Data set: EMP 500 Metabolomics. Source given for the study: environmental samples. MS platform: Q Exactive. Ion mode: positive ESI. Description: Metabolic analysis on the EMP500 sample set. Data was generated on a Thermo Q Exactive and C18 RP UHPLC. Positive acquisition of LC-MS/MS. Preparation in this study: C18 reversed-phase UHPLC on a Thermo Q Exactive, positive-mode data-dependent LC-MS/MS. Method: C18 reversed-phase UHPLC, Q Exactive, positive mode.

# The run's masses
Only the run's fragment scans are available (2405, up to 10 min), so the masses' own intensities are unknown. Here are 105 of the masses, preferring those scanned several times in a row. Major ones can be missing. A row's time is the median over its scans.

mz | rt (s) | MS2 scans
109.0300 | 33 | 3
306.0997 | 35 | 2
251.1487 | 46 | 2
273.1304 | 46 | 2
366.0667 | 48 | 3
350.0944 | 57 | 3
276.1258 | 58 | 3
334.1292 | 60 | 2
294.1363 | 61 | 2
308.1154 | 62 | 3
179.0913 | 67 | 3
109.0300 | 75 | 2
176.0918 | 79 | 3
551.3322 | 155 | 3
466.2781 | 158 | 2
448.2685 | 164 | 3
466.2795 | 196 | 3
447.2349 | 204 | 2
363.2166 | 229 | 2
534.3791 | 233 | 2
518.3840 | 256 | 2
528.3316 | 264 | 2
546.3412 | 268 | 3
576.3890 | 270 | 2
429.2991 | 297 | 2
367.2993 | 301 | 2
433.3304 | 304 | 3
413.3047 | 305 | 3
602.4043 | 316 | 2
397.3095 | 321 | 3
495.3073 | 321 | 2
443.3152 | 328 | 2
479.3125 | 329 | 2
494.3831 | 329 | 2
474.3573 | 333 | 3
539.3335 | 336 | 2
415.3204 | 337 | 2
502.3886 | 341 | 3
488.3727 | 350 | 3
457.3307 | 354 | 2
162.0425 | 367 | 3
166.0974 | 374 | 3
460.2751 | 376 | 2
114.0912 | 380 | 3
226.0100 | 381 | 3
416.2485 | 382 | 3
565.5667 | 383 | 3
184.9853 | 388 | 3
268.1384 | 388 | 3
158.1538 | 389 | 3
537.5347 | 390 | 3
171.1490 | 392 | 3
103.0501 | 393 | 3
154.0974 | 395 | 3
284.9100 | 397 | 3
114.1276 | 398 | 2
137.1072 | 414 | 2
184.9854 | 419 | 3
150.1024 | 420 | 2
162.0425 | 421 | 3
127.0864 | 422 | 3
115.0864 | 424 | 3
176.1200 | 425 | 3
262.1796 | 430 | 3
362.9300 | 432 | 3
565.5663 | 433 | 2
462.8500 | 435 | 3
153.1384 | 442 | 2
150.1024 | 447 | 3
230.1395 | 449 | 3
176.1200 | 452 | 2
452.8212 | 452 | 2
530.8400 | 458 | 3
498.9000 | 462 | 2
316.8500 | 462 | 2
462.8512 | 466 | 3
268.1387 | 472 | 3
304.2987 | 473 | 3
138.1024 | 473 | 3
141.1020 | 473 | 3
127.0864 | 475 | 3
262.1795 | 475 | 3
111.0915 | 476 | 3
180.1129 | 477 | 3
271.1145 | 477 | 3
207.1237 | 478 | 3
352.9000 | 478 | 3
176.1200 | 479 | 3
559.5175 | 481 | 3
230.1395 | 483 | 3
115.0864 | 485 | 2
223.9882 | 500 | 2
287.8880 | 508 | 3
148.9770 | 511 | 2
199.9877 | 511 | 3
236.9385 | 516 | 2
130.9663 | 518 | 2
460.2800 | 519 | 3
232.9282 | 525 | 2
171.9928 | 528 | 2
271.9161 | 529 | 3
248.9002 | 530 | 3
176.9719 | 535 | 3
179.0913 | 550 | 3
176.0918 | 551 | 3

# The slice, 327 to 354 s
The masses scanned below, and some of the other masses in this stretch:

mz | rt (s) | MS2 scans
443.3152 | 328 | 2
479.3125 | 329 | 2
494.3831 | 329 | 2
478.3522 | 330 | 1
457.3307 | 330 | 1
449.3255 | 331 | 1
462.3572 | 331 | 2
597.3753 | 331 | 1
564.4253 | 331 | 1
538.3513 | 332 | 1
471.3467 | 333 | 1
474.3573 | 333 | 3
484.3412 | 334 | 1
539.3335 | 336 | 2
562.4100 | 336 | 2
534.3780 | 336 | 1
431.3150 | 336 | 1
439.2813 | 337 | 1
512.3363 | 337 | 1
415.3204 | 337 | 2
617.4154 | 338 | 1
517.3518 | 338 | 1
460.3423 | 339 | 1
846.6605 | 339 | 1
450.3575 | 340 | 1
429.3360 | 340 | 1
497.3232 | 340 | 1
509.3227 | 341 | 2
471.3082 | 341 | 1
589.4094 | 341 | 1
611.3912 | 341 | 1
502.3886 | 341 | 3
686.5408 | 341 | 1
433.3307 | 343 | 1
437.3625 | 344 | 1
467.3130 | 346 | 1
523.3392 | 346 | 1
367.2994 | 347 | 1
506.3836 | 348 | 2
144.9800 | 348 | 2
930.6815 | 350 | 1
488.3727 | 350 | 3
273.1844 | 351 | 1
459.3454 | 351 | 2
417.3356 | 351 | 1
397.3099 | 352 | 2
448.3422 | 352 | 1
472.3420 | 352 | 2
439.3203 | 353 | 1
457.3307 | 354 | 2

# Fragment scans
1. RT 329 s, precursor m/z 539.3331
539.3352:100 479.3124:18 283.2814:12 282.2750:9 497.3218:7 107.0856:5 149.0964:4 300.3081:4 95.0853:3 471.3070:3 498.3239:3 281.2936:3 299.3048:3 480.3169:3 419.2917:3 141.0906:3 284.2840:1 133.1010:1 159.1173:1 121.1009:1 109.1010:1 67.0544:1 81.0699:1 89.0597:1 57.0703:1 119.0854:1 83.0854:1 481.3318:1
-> Ion C31H48NaO6+, likely [M+Na]+ of C31H48O6; structure open.
Peak formulas, by exact mass: 539.3352 precursor; 497.3218 C29H46NaO5+ loss of C2H2O; 481.3318 C31H45O4+; 479.3124 C29H44NaO4+ loss of C2H4O2; 471.3070 C27H44NaO5+ loss of C4H4O; 419.2917 C27H40NaO2+; 159.1173 C12H15+; 149.0964 C10H13O+; 141.0906 C8H13O2+; 133.1010 C10H13+; 121.1009 C9H13+; 119.0854 C9H11+; 109.1010 C8H13+; 107.0856 C8H11+; 95.0853 C7H11+; 83.0854 C6H11+; 81.0699 C6H9+; 67.0544 C5H7+; 57.0703 C4H9+

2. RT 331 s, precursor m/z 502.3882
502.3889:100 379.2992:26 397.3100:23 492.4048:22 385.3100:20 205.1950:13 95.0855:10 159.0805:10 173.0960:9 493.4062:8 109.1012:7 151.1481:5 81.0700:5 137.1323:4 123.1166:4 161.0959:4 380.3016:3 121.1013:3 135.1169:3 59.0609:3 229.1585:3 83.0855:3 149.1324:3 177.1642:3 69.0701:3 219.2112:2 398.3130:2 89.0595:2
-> Ion C31H52NO4+, likely [M+NH4]+ of C31H48O4; structure open.
Peak formulas, by exact mass: 502.3889 precursor; 397.3100 C27H41O2+; 385.3100 C26H41O2+; 229.1585 C16H21O+; 219.2112 C16H27+; 205.1950 C15H25+; 177.1642 C13H21+; 173.0960 C12H13O+; 161.0959 C11H13O+; 159.0805 C11H11O+; 151.1481 C11H19+; 149.1324 C11H17+; 137.1323 C10H17+; 135.1169 C10H15+; 123.1166 C9H15+; 121.1013 C9H13+; 109.1012 C8H13+; 95.0855 C7H11+; 83.0855 C6H11+; 81.0700 C6H9+; 69.0701 C5H9+

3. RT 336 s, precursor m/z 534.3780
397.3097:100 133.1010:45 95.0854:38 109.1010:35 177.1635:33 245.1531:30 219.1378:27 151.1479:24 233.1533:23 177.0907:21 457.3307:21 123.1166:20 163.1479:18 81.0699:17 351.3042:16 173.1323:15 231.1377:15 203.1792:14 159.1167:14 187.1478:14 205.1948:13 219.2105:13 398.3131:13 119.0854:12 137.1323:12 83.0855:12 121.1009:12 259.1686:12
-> Elutes with scan 1, and together they fit one molecule, C31H48O6, as [M+Na]+ there and [M+NH4]+ here. That would make the ion C31H52NO6+.
Peak formulas, by exact mass: 457.3307 C29H45O4+ loss of C2H7NO2; 397.3097 C27H41O2+; 351.3042 C26H39+; 259.1686 C17H23O2+; 245.1531 C16H21O2+; 233.1533 C15H21O2+; 231.1377 C15H19O2+; 219.2105 C16H27+; 219.1378 C14H19O2+; 205.1948 C15H25+; 203.1792 C15H23+; 187.1478 C14H19+; 177.1635 C13H21+; 177.0907 C11H13O2+; 173.1323 C13H17+; 163.1479 C12H19+; 159.1167 C12H15+; 151.1479 C11H19+; 137.1323 C10H17+; 133.1010 C10H13+; 123.1166 C9H15+; 121.1009 C9H13+; 119.0854 C9H11+; 109.1010 C8H13+; 95.0854 C7H11+; 83.0855 C6H11+; 81.0699 C6H9+

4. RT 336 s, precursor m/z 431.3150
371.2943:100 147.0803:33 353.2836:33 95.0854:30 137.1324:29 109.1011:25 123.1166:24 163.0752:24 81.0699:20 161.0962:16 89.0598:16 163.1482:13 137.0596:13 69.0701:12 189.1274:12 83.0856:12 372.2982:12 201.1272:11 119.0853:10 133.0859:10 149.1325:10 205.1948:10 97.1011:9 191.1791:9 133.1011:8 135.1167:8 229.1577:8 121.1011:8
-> Ion C27H43O4+, likely [M+H]+ of C27H42O4; structure open.
Possible structures for C27H42O4 [M+H]+ (probability): CC(=O)OC1OC=C2C(O)CC3C(C)(CCC4C5(C)CCCC(C)(C)C5CCC34C)C21 0.07; Flabelliferin B, CC(=O)OC1CC2C3(C)CCCC(C)(C)C3CCC2(C)C2CC(O)C(C(C)=O)=CC12C 0.05; CC(=O)OC1CC2C3(C)CCCC(C)(C)C3CCC2(C)C2CC=C(C=O)C(CO)C12C 0.04; something else 0.84
Peak formulas, by exact mass: 371.2943 C25H39O2+ loss of C2H4O2; 353.2836 C25H37O+ loss of C2H6O3; 229.1577 C16H21O+; 205.1948 C15H25+; 201.1272 C14H17O+; 191.1791 C14H23+; 189.1274 C13H17O+; 163.1482 C12H19+; 163.0752 C10H11O2+; 161.0962 C11H13O+; 149.1325 C11H17+; 147.0803 C10H11O+; 137.1324 C10H17+; 137.0596 C8H9O2+; 135.1167 C10H15+; 133.1011 C10H13+; 123.1166 C9H15+; 121.1011 C9H13+; 119.0853 C9H11+; 109.1011 C8H13+; 97.1011 C7H13+; 95.0854 C7H11+; 83.0856 C6H11+; 81.0699 C6H9+; 69.0701 C5H9+

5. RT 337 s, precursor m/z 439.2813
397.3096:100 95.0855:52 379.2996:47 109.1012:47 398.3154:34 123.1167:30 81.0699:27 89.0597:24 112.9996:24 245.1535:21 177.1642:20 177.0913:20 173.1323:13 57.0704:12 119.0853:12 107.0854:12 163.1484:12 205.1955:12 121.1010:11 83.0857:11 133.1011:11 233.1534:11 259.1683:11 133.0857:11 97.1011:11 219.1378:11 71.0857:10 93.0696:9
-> Fragments with one fitting formula: 173.1323 C13H17+, 163.1484 C12H19+, 133.1011 C10H13+, 123.1167 C9H15+, 121.1010 C9H13+, 119.0853 C9H11+, 109.1012 C8H13+, 107.0854 C8H11+, 97.1011 C7H13+, 95.0855 C7H11+, 93.0696 C7H9+, 89.0597 C4H9O2+, 83.0857 C6H11+, 81.0699 C6H9+, 71.0857 C5H11+, 57.0704 C4H9+. Often a marker: 89.0597 (polyethylene glycol unit); isomers are possible. Formula: undetermined. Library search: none.

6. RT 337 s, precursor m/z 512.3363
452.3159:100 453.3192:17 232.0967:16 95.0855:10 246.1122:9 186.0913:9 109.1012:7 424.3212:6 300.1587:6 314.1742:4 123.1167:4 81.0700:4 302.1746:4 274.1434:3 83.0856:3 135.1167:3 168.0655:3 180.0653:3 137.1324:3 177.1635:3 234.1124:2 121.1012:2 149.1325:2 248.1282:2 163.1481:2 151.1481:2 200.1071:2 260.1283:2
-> Ion C31H46NO5+, likely [M+H]+ of C31H45NO5; structure open.
Peak formulas, by exact mass: 452.3159 C29H42NO3+ loss of C2H4O2; 424.3212 C28H42NO2+ loss of C3H4O3; 314.1742 C19H24NO3+; 300.1587 C18H22NO3+; 246.1122 C14H16NO3+; 232.0967 C13H14NO3+; 186.0913 C12H12NO+; 123.1167 C9H15+; 109.1012 C8H13+; 95.0855 C7H11+; 81.0700 C6H9+

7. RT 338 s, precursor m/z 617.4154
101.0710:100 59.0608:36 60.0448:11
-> Best ion formula, uncertain: C35H57N2O7+.
Peak formulas, by exact mass: 101.0710 C4H9N2O+; 60.0448 C2H6NO+; 59.0608 C2H7N2+

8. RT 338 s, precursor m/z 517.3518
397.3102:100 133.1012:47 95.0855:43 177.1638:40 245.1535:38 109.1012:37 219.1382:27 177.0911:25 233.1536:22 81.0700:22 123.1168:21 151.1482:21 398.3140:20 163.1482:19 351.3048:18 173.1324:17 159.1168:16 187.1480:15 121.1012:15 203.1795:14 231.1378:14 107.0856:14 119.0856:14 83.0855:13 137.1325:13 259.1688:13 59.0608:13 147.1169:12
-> Comes out with scan 1, and together they fit one molecule, C31H48O6, as [M+Na]+ there and [M+H]+ here. So this ion is probably C31H49O6+.
Peak formulas, by exact mass: 397.3102 C27H41O2+; 351.3048 C26H39+; 259.1688 C17H23O2+; 245.1535 C16H21O2+; 233.1536 C15H21O2+; 231.1378 C15H19O2+; 219.1382 C14H19O2+; 203.1795 C15H23+; 187.1480 C14H19+; 177.1638 C13H21+; 177.0911 C11H13O2+; 173.1324 C13H17+; 163.1482 C12H19+; 159.1168 C12H15+; 151.1482 C11H19+; 147.1169 C11H15+; 137.1325 C10H17+; 133.1012 C10H13+; 123.1168 C9H15+; 121.1012 C9H13+; 119.0856 C9H11+; 109.1012 C8H13+; 107.0856 C8H11+; 95.0855 C7H11+; 83.0855 C6H11+; 81.0700 C6H9+

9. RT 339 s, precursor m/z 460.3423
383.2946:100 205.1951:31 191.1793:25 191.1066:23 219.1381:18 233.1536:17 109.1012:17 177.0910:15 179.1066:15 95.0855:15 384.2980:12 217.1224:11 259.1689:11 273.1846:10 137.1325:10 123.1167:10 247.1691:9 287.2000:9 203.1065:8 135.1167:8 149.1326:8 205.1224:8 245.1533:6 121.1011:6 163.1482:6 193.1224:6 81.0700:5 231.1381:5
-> Ion C28H46NO4+, likely [M+NH4]+ of C28H42O4; structure open.
Peak formulas, by exact mass: 383.2946 C26H39O2+ loss of C2H7NO2; 287.2000 C19H27O2+; 273.1846 C18H25O2+; 259.1689 C17H23O2+; 247.1691 C16H23O2+; 245.1533 C16H21O2+; 233.1536 C15H21O2+; 231.1381 C15H19O2+; 219.1381 C14H19O2+; 217.1224 C14H17O2+; 205.1951 C15H25+; 205.1224 C13H17O2+; 203.1065 C13H15O2+; 193.1224 C12H17O2+; 191.1793 C14H23+; 191.1066 C12H15O2+; 179.1066 C11H15O2+; 177.0910 C11H13O2+; 163.1482 C12H19+; 149.1326 C11H17+; 137.1325 C10H17+; 135.1167 C10H15+; 123.1167 C9H15+; 121.1011 C9H13+; 109.1012 C8H13+; 95.0855 C7H11+; 81.0700 C6H9+

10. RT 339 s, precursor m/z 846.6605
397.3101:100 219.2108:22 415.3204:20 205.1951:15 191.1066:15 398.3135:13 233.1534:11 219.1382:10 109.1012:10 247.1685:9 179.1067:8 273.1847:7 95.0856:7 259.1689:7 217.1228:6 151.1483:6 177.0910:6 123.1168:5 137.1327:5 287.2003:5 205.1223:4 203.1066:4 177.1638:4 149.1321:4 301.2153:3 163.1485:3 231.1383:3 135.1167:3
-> Ion C54H88NO6+, likely [2M+NH4]+ of C27H42O3; structure open. Another ion of the same compound would help confirm this.
Peak formulas, by exact mass: 415.3204 C27H43O3+; 397.3101 C27H41O2+; 287.2003 C19H27O2+; 273.1847 C18H25O2+; 259.1689 C17H23O2+; 247.1685 C16H23O2+; 233.1534 C15H21O2+; 219.2108 C16H27+; 219.1382 C14H19O2+; 217.1228 C14H17O2+; 205.1951 C15H25+; 205.1223 C13H17O2+; 203.1066 C13H15O2+; 191.1066 C12H15O2+; 179.1067 C11H15O2+; 177.1638 C13H21+; 177.0910 C11H13O2+; 151.1483 C11H19+; 137.1327 C10H17+; 123.1168 C9H15+; 109.1012 C8H13+; 95.0856 C7H11+

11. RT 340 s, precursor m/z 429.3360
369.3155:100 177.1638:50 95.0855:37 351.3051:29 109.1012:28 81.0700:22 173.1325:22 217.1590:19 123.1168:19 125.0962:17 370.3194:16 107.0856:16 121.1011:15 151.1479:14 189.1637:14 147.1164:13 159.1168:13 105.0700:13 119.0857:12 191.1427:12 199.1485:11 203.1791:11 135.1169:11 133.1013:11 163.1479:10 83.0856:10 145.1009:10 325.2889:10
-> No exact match. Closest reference: 2a-Acetoxy-3,22-stictandione, CC(=O)OC1CC2(C)C(CCC3(C)C2CCC2C4(C)CCC(C)(C)C(=O)C4CCC23C)C(C)(C)C1=O ([M+H]+ 499.3782), shifted by -70.0419 (-C4H6O). Likely C28H44O3, observed as [M+H]+. Treat the relationship as a lead only.
Peak formulas, by exact mass: 369.3155 C26H41O+ loss of C2H4O2; 351.3051 C26H39+ loss of C2H6O3; 203.1791 C15H23+; 199.1485 C15H19+; 189.1637 C14H21+; 177.1638 C13H21+; 173.1325 C13H17+; 163.1479 C12H19+; 159.1168 C12H15+; 147.1164 C11H15+; 145.1009 C11H13+; 135.1169 C10H15+; 133.1013 C10H13+; 125.0962 C8H13O+; 123.1168 C9H15+; 121.1011 C9H13+; 119.0857 C9H11+; 109.1012 C8H13+; 107.0856 C8H11+; 105.0700 C8H9+; 95.0855 C7H11+; 83.0856 C6H11+; 81.0700 C6H9+

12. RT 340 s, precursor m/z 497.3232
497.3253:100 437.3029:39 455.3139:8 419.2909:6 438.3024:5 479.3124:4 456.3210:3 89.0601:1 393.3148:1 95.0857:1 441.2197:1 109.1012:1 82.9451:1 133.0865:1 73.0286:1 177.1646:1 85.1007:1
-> Ion C29H46NaO5+, likely [M+Na]+ of C29H46O5; structure open.
Peak formulas, by exact mass: 497.3253 precursor; 479.3124 C29H44NaO4+ loss of H2O; 455.3139 C27H44NaO4+ loss of C2H2O; 437.3029 C27H42NaO3+ loss of C2H4O2; 419.2909 C27H40NaO2+ loss of C2H6O3

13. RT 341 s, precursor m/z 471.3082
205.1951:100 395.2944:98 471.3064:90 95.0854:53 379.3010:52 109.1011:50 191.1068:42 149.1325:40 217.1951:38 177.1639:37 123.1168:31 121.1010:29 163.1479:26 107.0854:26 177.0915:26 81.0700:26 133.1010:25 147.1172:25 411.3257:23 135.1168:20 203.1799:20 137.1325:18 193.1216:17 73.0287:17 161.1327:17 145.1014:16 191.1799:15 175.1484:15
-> Fragments with one fitting formula: 163.1479 C12H19+, 161.1327 C12H17+, 149.1325 C11H17+, 147.1172 C11H15+, 145.1014 C11H13+, 137.1325 C10H17+, 135.1168 C10H15+, 133.1010 C10H13+, 123.1168 C9H15+, 121.1010 C9H13+, 109.1011 C8H13+, 107.0854 C8H11+, 95.0854 C7H11+, 81.0700 C6H9+, 73.0287 C3H5O2+. Formula candidates: C29H43O5+, score 0.30. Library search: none.

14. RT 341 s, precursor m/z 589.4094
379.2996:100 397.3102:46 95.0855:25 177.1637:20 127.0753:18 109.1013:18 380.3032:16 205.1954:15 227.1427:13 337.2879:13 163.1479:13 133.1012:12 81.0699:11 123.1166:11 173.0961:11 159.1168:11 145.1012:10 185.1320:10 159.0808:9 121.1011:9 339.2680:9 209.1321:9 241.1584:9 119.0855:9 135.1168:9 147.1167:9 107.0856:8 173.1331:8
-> Ion C35H57O7+, likely [M+H]+ of C35H56O7; structure open.
Peak formulas, by exact mass: 397.3102 C27H41O2+; 379.2996 C27H39O+; 339.2680 C24H35O+; 337.2879 C25H37+; 241.1584 C17H21O+; 227.1427 C16H19O+; 209.1321 C16H17+; 205.1954 C15H25+; 185.1320 C14H17+; 177.1637 C13H21+; 173.1331 C13H17+; 173.0961 C12H13O+; 163.1479 C12H19+; 159.1168 C12H15+; 159.0808 C11H11O+; 147.1167 C11H15+; 145.1012 C11H13+; 135.1168 C10H15+; 133.1012 C10H13+; 127.0753 C7H11O2+; 123.1166 C9H15+; 121.1011 C9H13+; 119.0855 C9H11+; 109.1013 C8H13+; 107.0856 C8H11+; 95.0855 C7H11+; 81.0699 C6H9+

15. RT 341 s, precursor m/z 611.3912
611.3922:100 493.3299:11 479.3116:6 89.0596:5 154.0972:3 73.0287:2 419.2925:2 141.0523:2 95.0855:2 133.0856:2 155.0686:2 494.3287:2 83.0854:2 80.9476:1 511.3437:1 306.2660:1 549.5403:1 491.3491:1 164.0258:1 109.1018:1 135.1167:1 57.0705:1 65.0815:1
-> Comes out with scan 14, and together they fit one molecule, C35H56O7, as [M+H]+ there and [M+Na]+ here. That would make the ion C35H56NaO7+.
Possible structures for C35H56O7 [M+Na]+ (probability): CC(C)=CC1CC(C2CC=C3C2(C)CCC2C(C)(CCC(=O)O)C(C(C)(C)O)CC(OC(=O)C(O)C(C)C)C32C)CO1 0.17; CC=C(C)C(=O)OC1CCC2(C)C(CC(O)C3(C)C2CCC24CC23CCC4C2CC(C(O)C(C)(C)O)OC2O)C1(C)C 0.04; something else 0.79
Peak formulas, by exact mass: 611.3922 precursor; 511.3437 C32H47O5+; 491.3491 C31H48NaO3+; 479.3116 C29H44NaO4+; 419.2925 C27H40NaO2+; 155.0686 C6H12NaO3+; 141.0523 C5H10NaO3+; 135.1167 C10H15+; 109.1018 C8H13+; 95.0855 C7H11+; 83.0854 C6H11+; 73.0287 C3H5O2+; 57.0705 C4H9+

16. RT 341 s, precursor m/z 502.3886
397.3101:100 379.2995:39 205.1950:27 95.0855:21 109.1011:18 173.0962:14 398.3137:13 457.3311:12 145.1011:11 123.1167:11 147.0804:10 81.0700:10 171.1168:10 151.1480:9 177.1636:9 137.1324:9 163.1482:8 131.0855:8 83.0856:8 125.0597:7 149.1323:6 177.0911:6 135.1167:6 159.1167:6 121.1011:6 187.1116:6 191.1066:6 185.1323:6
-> Ion C31H52NO4+, likely [M+NH4]+ of C31H48O4; structure open.
Peak formulas, by exact mass: 457.3311 C29H45O4+ loss of C2H7N; 397.3101 C27H41O2+; 205.1950 C15H25+; 191.1066 C12H15O2+; 187.1116 C13H15O+; 185.1323 C14H17+; 177.1636 C13H21+; 177.0911 C11H13O2+; 173.0962 C12H13O+; 171.1168 C13H15+; 163.1482 C12H19+; 159.1167 C12H15+; 151.1480 C11H19+; 149.1323 C11H17+; 147.0804 C10H11O+; 145.1011 C11H13+; 137.1324 C10H17+; 135.1167 C10H15+; 131.0855 C10H11+; 125.0597 C7H9O2+; 123.1167 C9H15+; 121.1011 C9H13+; 109.1011 C8H13+; 95.0855 C7H11+; 83.0856 C6H11+; 81.0700 C6H9+

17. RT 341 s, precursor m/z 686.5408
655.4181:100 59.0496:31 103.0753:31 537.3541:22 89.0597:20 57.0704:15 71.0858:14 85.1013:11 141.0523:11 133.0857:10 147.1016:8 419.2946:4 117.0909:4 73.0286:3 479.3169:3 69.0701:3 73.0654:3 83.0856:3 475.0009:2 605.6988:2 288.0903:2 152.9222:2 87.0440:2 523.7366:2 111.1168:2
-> Best ion formula, uncertain: C35H76NO11+. Some main peaks are unassigned, so the spectrum may be mixed.

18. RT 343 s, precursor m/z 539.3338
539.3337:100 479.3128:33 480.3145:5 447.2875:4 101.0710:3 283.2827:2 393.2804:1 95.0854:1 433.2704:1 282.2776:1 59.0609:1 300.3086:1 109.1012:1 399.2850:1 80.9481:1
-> Tentatively Fusidic acid, CC(=O)OC1CC2(C)C(CC(O)C3C4(C)CCC(O)C(C)C4CCC32C)C1=C(CCC=C(C)C)C(=O)O (C31H48O6, [M+Na]+).
Possible structures for C31H48O6 [M+Na]+ (probability): Fusidic acid, CC(=O)OC1CC2(C)C(CC(O)C3C4(C)CCC(O)C(C)C4CCC32C)C1=C(CCC=C(C)C)C(=O)O 0.67; something else 0.33
Peak formulas, by exact mass: 539.3337 precursor; 479.3128 C29H44NaO4+ loss of C2H4O2; 393.2804 C27H37O2+

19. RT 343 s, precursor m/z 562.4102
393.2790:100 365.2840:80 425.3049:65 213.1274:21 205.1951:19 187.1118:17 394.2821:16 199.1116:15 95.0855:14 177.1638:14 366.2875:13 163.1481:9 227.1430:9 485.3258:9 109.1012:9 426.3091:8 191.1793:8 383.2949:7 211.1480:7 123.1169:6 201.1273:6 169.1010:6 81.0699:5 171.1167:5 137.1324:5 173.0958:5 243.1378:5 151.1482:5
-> Ion C33H56NO6+, likely [M+NH4]+ of C33H52O6; structure open. Some main peaks are unassigned, so the spectrum may be mixed.

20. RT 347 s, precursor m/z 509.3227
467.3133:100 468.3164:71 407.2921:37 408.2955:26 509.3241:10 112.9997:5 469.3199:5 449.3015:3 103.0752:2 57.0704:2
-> Ion C30H46NaO5+, likely [M+Na]+ of C30H46O5; structure open.
Peak formulas, by exact mass: 509.3241 precursor; 467.3133 C28H44NaO4+ loss of C2H2O; 407.2921 C26H40NaO2+

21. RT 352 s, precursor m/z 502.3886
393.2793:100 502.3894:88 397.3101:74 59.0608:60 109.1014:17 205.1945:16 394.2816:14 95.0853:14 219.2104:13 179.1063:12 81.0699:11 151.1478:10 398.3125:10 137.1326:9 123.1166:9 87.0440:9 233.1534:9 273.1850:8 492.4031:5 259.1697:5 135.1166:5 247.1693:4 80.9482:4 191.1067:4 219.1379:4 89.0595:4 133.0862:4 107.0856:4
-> The ion is C31H52NO4+. A better scan would help confirm this.

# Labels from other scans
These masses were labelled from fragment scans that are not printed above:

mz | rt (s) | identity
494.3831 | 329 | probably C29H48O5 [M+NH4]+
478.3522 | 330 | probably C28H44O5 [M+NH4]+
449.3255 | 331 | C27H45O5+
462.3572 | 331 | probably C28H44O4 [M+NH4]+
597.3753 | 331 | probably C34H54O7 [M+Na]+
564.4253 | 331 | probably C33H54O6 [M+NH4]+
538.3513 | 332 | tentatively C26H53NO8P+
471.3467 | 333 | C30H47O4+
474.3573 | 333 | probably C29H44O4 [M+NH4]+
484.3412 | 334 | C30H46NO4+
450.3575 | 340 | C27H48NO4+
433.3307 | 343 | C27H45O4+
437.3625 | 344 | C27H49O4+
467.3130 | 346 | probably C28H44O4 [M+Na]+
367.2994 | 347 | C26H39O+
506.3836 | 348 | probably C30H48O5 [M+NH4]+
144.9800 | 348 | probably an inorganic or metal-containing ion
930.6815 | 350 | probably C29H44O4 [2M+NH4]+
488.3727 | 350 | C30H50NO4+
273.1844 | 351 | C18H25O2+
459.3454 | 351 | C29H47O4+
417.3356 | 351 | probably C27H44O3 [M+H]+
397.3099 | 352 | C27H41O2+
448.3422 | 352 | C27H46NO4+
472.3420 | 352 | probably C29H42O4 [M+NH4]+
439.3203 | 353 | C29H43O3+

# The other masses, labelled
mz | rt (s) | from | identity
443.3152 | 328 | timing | probably [M+H-H2O]+ of the molecule that gives 478.3522 (C28H44O5)
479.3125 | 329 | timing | probably [M+Na]+ of the molecule that gives 474.3573 (C29H44O4)
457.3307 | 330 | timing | probably [M+H]+ of the molecule that gives 474.3573 (C29H44O4)
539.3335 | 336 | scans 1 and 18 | tentatively Fusidic acid, C31H48O6 [M+Na]+
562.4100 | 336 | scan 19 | probably C33H52O6 [M+NH4]+ (the spectrum may be mixed)
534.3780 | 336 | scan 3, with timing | probably [M+NH4]+ of the molecule that gives 539.3335 (tentatively Fusidic acid)
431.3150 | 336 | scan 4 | probably C27H42O4 [M+H]+
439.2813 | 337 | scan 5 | unassigned
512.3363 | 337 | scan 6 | probably C31H45NO5 [M+H]+
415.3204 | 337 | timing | probably [M+H]+ of the molecule that gives 846.6605 (C27H42O3)
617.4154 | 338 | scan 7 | tentatively C35H57N2O7+
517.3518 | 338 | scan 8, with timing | probably [M+H]+ of the molecule that gives 539.3335 (tentatively Fusidic acid)
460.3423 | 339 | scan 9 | probably C28H42O4 [M+NH4]+
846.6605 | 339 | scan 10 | probably C27H42O3 [2M+NH4]+
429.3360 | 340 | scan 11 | probably C28H44O3 [M+H]+
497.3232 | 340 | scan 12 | probably C29H46O5 [M+Na]+
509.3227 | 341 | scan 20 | probably C30H46O5 [M+Na]+
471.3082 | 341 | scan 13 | unassigned
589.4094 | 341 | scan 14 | probably C35H56O7 [M+H]+
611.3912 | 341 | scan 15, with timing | probably [M+Na]+ of the molecule that gives 589.4094 (C35H56O7)
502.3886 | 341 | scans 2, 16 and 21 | probably C31H48O4 [M+NH4]+
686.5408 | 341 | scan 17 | tentatively C35H76NO11+ (the spectrum may be mixed)
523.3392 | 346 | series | probably a PEG-type polymer or detergent, one of a series with steps of C2H4O
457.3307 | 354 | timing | probably [M+H]+ of the molecule that gives 930.6815 (C29H44O4)

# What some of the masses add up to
- At 330 s, 2 masses probably come from one molecule, C28H44O5: 478.3522 [M+NH4]+ and 443.3152 [M+H-H2O]+.
- At 333 s, 3 masses probably come from one molecule, C29H44O4: 474.3573 [M+NH4]+, 457.3307 [M+H]+ and 479.3125 [M+Na]+.
- At 336 s, 3 masses probably come from one molecule, tentatively Fusidic acid (C31H48O6): 539.3335 [M+Na]+, 517.3518 [M+H]+ and 534.3780 [M+NH4]+.
- At 339 s, 2 masses probably come from one molecule, C27H42O3: 846.6605 [2M+NH4]+ and 415.3204 [M+H]+.
- At 341 s, 2 masses probably come from one molecule, C35H56O7: 589.4094 [M+H]+ and 611.3912 [M+Na]+.
- At 350 s, 2 masses probably come from one molecule, C29H44O4: 930.6815 [2M+NH4]+ and 457.3307 [M+H]+.